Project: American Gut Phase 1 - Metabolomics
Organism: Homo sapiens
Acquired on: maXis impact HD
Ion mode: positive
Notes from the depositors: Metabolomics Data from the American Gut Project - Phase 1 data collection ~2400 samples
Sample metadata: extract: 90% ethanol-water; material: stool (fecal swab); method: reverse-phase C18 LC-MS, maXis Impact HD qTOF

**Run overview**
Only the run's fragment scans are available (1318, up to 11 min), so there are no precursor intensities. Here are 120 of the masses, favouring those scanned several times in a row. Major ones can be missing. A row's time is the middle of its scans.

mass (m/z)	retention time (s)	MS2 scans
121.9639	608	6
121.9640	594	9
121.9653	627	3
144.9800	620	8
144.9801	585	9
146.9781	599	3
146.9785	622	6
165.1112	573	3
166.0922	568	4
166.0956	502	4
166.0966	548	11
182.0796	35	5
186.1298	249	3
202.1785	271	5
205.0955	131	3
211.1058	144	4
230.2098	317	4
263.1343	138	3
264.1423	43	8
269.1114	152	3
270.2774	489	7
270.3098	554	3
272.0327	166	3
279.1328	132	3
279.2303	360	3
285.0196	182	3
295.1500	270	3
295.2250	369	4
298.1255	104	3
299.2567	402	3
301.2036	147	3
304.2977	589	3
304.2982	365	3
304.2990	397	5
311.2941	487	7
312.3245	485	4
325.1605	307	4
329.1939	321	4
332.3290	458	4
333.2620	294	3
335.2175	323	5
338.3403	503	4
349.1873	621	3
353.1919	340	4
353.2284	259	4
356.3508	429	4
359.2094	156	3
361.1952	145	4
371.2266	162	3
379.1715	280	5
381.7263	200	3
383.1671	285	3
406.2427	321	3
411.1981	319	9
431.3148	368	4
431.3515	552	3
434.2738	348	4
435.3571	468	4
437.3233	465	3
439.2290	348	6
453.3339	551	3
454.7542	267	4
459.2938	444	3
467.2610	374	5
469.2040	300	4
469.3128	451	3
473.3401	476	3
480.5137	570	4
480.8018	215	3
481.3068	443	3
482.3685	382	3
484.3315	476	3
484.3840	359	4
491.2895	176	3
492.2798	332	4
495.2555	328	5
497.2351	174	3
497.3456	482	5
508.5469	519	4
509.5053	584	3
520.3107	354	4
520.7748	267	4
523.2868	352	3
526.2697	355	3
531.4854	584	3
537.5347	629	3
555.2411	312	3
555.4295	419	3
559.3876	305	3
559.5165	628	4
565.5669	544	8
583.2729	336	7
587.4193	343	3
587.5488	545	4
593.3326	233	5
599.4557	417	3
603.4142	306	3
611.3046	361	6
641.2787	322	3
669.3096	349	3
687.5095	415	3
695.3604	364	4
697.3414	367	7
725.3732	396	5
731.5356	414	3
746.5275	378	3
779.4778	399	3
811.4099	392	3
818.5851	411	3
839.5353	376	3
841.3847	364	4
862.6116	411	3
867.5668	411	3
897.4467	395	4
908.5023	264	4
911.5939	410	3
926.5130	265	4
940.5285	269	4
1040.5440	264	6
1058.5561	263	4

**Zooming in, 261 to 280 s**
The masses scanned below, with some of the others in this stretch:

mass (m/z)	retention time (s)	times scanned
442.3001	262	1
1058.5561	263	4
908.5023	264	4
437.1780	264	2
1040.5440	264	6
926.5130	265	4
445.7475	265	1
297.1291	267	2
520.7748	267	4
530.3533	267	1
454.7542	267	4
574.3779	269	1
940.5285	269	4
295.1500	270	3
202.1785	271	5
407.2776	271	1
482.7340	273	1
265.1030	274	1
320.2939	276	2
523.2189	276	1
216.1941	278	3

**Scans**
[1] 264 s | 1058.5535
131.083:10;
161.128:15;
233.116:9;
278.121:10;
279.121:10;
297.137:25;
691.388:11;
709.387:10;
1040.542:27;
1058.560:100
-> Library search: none. No formula scored well. Precursor loses H2O to 1040.542.

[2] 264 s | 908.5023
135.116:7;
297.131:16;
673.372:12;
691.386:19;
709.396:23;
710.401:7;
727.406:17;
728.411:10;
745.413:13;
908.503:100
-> Likely formula C47H73NO16 ([M+H]+, ion C47H74NO16+). (p = 0.72).
Annotated peaks: m/z 135.116 C10H15+; m/z 297.131 C15H21O6+; m/z 691.386 C34H59O14+; m/z 709.396 C34H61O15+; m/z 745.413 C41H61O12+; m/z 908.503 C47H74NO16+ precursor
Chance of each structure: Nystatin, CC1C=CC=CCCC=CC=CC=CC=CC(OC2OC(C)C(O)C(N)C2O)CC2OC(O)(CC(O)C(O)CCC(O)CC(O)CC(O)CC(=O)OC(C)C(C)C1O)CC(O)C2C(=O)O as [M+H-H2O]+, p=0.09; CC1C=CC=CC=CC=CC=CC=CC=CC(OC2OC(C)C(O)C(N)C2O)CC2OC(O)(CC(O)CC(O)C(O)CCC(O)CC(O)CC(=O)OC(C)C(C)C1)CC(O)C2C(=O)O as [M+H]+, p=0.05; CC1C=CC=CC=CC=CC=CC=CC=CC(OC2OC(C)C(O)C(N)C2O)CC2OC(O)(CCC2C(=O)O)CC(O)CC(O)C(O)CCC(O)CC(O)CC(=O)OC(C)C(C)C1O as [M+H]+, p=0.04; CC1C=CC=CC=CC=CC=CC=CC=CC(OC2OC(C)C(O)C(N)C2O)CC2OC(O)(CC(O)CCCC(O)CC(O)CC(O)CC(=O)OC(C)C(C)C1O)CC(O)C2C(=O)O as [M+H]+, p=0.03; none of these, p=0.79

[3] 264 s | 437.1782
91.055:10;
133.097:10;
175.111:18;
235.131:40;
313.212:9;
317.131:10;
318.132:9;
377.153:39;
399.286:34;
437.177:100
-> The ion is C20H30NaO9+. A better scan would help confirm this.

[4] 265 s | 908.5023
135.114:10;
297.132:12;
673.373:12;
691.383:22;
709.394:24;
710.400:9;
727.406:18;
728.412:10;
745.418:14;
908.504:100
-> The ion is C47H74NO16+.

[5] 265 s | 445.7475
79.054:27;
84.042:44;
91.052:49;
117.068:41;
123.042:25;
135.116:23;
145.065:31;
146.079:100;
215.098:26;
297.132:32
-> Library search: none. No formula scored well. Fragments with one fitting formula: 135.116 C10H15+, 79.054 C6H7+.

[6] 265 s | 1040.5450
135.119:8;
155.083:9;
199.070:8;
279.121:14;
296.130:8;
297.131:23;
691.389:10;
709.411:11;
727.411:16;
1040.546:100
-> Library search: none. No formula scored well.

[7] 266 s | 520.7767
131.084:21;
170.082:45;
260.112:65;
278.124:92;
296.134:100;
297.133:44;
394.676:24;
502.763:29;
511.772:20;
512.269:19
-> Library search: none. No formula scored well. Fragments with one fitting formula: 131.084 C10H11+.

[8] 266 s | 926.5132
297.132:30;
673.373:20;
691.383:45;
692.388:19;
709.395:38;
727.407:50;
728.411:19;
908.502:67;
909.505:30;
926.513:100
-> [M+H]+ of C47H75NO17. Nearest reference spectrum Nystatin, CC1C=CC=CCCC=CC=CC=CC=CC(OC2OC(C)C(O)C(N)C2O)CC2OC(O)(CC(O)C(O)CCC(O)CC(O)CC(O)CC(=O)OC(C)C(C)C1O)CC(O)C2C(=O)O; the fit is partial, so an isomer is as likely. (Organic oxygen compounds > Organooxygen compounds).
Annotated peaks: m/z 297.132 C15H21O6+; m/z 709.395 C34H61O15+; m/z 727.407 C34H63O16+; m/z 908.502 C47H74NO16+ (loss of H2O); m/z 926.513 C47H76NO17+ precursor

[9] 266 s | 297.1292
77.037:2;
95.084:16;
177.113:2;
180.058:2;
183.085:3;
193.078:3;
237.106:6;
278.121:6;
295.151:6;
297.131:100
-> The ion is C13H22NaO6+. A better scan would help confirm this.

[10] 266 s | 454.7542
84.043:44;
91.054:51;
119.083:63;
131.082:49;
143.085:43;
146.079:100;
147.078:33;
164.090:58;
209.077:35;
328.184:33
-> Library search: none. No formula scored well. Fragments with one fitting formula: 143.085 C11H11+, 91.054 C7H7+, 84.043 C4H6NO+. Often a marker: 91.054 (benzyl or tropylium), 84.043 (glutamate or glutamine fragment); isomers are possible.

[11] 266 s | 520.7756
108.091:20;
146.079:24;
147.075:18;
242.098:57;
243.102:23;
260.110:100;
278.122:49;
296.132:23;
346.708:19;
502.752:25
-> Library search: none. No formula scored well.

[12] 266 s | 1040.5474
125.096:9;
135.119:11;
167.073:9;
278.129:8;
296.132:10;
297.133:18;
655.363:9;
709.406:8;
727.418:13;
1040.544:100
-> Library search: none. No formula scored well.

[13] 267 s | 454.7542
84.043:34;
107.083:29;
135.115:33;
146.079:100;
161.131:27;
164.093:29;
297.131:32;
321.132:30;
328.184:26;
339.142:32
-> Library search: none. No formula scored well.

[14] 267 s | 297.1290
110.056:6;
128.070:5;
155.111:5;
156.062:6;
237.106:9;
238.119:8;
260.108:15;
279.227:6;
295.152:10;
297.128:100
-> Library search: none. No formula scored well.

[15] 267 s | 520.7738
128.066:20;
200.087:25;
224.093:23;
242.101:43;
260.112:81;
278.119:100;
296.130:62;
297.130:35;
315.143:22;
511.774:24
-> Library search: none. No formula scored well.

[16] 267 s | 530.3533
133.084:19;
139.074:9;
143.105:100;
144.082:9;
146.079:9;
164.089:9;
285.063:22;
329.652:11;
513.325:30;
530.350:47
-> The ion is C24H52NO11+. A better scan would help confirm this. Much of the strong signal is not assigned to this ion.

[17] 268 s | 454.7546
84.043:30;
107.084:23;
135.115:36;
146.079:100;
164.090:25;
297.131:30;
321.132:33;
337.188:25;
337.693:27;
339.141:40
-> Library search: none. No formula scored well.

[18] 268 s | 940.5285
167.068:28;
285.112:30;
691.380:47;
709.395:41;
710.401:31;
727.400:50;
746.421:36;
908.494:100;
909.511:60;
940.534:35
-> Ion formula probably C48H78NO17+. A better scan would help confirm this. (p = 0.70).
Annotated peaks: m/z 285.112 C17H17O4+; m/z 691.380 C33H57NO14+•; m/z 709.395 C34H61O15+; m/z 727.400 C33H61NO16+•; m/z 746.421 C41H62O12+•; m/z 908.494 C47H74NO16+ (loss of CH4O); m/z 909.511 C47H75NO16+•; m/z 940.534 C48H78NO17+ precursor
Chance of each structure for C48H77NO17 [M+H]+: COC(=O)C1C(O)CC2(O)CC(O)C(O)CCC(O)CC(O)CC(O)CC(=O)OC(C)C(C)C(O)C(C)C=CC=CCCC=CC=CC=CC=CC(OC3OC(C)C(O)C(N)C3O)CC1O2, p=0.24; COC(=O)C1C(O)CC2(O)CC(O)CC(O)C(O)CCC(O)CC(O)CC(=O)OC(C)C(C)C(O)C(C)C=CC=CCCC=CC=CC=CC=CC(OC3OC(C)C(O)C(N)C3O)CC1O2, p=0.10; none of these, p=0.66

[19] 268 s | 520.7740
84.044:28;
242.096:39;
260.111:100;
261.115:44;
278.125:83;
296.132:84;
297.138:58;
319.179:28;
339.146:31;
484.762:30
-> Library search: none. No formula scored well. Fragments with one fitting formula: 84.044 C4H6NO+. Often a marker: 84.044 (glutamate or glutamine fragment); isomers are possible.

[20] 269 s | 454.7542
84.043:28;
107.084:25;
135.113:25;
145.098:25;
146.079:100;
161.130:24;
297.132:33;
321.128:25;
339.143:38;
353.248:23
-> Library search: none. No formula scored well. Fragments with one fitting formula: 107.084 C8H11+.

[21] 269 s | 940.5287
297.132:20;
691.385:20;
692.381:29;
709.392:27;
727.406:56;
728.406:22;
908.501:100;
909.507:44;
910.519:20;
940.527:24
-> Ion formula probably C48H78NO17+. (p = 0.58).
Annotated peaks: m/z 297.132 C15H21O6+; m/z 691.385 C34H59O14+; m/z 727.406 C34H63O16+; m/z 728.406 C33H62NO16+; m/z 908.501 C47H74NO16+ (loss of CH4O); m/z 909.507 C47H75NO16+•; m/z 910.519 C47H76NO16+ (loss of CH2O); m/z 940.527 C48H78NO17+ precursor
Chance of each structure: COC(=O)C1C(O)CC2(O)CC(O)C(O)CCC(O)CC(O)CC(O)CC(=O)OC(C)C(C)C(O)C(C)C=CC=CCCC=CC=CC=CC=CC(OC3OC(C)C(O)C(N)C3O)CC1O2 as [M+H]+, p=0.14; CC1C=CC=CC=CC=CC=CC=CC=CC(OC2OC(C)C(O)C(C)C2O)CC2OC(O)(CC(O)CC(O)C(O)CCC(O)CC(O)CC(=O)OC(C)C(C)C1O)CC(O)C2C(=O)O as [M+NH4]+, p=0.04; none of these, p=0.82

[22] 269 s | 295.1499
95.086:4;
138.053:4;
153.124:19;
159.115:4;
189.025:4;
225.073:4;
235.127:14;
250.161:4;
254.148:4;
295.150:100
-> Ion formula probably C14H24NaO5+. A better scan would help confirm this.

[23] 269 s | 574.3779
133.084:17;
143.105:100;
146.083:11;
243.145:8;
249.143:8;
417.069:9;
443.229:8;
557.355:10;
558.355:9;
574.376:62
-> The ion is C26H56NO12+. A better scan would help confirm this. Much of the strong signal is not assigned to this ion.

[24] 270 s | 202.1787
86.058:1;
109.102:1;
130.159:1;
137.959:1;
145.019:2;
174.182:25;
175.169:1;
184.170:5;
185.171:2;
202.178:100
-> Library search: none. No formula scored well. Precursor loses CO to 174.182. Fragments with one fitting formula: 130.159 C8H20N+.

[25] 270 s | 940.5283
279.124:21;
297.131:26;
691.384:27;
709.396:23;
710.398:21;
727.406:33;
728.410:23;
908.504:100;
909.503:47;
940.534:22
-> Likely formula C48H77NO17 ([M+H]+, ion C48H78NO17+). (p = 0.71).
Annotated peaks: m/z 279.124 C18H17NO2+•; m/z 297.131 C15H21O6+; m/z 709.396 C34H61O15+; m/z 710.398 C33H60NO15+; m/z 727.406 C34H63O16+; m/z 728.410 C41H60O11+•; m/z 908.504 C47H74NO16+ (loss of CH4O); m/z 909.503 C47H75NO16+•; m/z 940.534 C48H78NO17+ precursor
Chance of each structure for C48H77NO17 [M+H]+: COC(=O)C1C(O)CC2(O)CC(O)C(O)CCC(O)CC(O)CC(O)CC(=O)OC(C)C(C)C(O)C(C)C=CC=CCCC=CC=CC=CC=CC(OC3OC(C)C(O)C(N)C3O)CC1O2, p=0.38; COC(=O)C1C(O)CC2(O)CC(O)CC(O)C(O)CCC(O)CC(O)CC(=O)OC(C)C(C)C(O)C(C)C=CC=CCCC=CC=CC=CC=CC(OC3OC(C)C(O)C(N)C3O)CC1O2, p=0.16; COC1CC2(O)CC(O)C(O)CCC(O)CC(O)CC(O)CC(=O)OC(C)C(C)C(O)C(C)C=CC=CCCC=CC=CC=CC=CC(OC3OC(C)C(O)C(N)C3O)CC(O2)C1C(=O)O, p=0.03; none of these, p=0.43

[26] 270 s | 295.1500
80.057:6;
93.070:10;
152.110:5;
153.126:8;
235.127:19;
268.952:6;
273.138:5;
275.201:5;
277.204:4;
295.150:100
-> Ion formula probably C14H24NaO5+. A better scan would help confirm this.

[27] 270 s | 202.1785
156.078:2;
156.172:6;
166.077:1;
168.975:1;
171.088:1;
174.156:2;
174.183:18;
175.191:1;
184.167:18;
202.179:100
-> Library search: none. No formula scored well. Precursor loses H2O to 184.167, CO to 174.183, CH2O2 to 156.172.

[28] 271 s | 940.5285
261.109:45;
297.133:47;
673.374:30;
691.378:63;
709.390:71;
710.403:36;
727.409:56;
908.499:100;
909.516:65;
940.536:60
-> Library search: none. No formula scored well. Precursor loses CH4O to 908.499.

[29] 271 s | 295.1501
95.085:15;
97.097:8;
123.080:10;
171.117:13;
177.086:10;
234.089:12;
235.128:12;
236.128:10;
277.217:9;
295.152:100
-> Ion formula probably C14H24NaO5+. A better scan would help confirm this.

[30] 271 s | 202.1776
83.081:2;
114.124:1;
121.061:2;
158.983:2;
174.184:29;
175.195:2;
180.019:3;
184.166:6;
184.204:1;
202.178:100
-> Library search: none. No formula scored well. Precursor loses H2O to 184.166, CO to 174.184.

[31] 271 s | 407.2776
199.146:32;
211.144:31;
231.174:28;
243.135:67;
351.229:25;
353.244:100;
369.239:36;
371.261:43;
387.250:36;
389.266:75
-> The ion is C24H39O5+. A better scan would help confirm this.

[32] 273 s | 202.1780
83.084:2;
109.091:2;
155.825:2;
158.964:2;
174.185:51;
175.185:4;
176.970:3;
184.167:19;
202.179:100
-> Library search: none. No formula scored well. Precursor loses H2O to 184.167. Fragments with one fitting formula: 174.185 C10H24NO+.

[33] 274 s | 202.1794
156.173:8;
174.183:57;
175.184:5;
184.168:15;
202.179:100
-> The ion is C11H24NO2+. A better scan would help confirm this.

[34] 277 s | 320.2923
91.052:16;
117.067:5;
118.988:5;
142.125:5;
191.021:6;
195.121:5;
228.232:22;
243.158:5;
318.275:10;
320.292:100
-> [M+Na]+ of C19H39NO; a weak lead is Tridemorph, CCCCCCCCCCCCCN1CC(C)OC(C)C1 or something close to it.

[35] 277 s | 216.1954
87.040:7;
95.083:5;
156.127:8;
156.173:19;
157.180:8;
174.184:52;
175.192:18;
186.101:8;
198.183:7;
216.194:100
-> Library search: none. No formula scored well. Precursor loses C2H2O to 174.184.

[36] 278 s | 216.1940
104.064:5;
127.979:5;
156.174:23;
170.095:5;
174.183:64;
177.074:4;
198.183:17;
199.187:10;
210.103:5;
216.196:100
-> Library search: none. No formula scored well. Precursor loses H2O to 198.183, C2H2O to 174.183. Fragments with one fitting formula: 156.174 C10H22N+.

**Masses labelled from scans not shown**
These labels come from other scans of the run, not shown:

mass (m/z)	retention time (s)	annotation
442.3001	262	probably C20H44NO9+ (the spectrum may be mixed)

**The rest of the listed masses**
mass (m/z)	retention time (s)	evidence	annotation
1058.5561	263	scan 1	unknown
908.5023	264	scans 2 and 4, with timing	probably [M+H-H2O]+ of the molecule that gives 926.5130 (tentatively Nystatin or an isomer)
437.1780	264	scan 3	probably C20H30NaO9+
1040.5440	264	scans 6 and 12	unknown
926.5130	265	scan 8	tentatively Nystatin or an isomer, C47H75NO17 [M+H]+
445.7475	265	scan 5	unknown
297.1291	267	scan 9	probably C13H22NaO6+
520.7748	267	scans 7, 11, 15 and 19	unknown
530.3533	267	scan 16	probably C24H52NO11+ (the spectrum may be mixed)
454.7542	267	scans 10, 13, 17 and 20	unknown
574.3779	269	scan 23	probably C26H56NO12+ (the spectrum may be mixed)
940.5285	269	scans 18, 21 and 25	probably C48H77NO17 [M+H]+
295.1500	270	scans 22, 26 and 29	tentatively C14H24NaO5+
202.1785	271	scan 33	probably C11H24NO2+
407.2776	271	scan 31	probably C24H39O5+
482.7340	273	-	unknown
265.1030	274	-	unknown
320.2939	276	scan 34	tentatively Tridemorph or an isomer, C19H39NO [M+Na]+
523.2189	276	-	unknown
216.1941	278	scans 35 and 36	unknown

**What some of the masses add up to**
- At 265 s, 2 masses probably come from one molecule, tentatively Nystatin or an isomer (C47H75NO17): 926.5130 [M+H]+ and 908.5023 [M+H-H2O]+.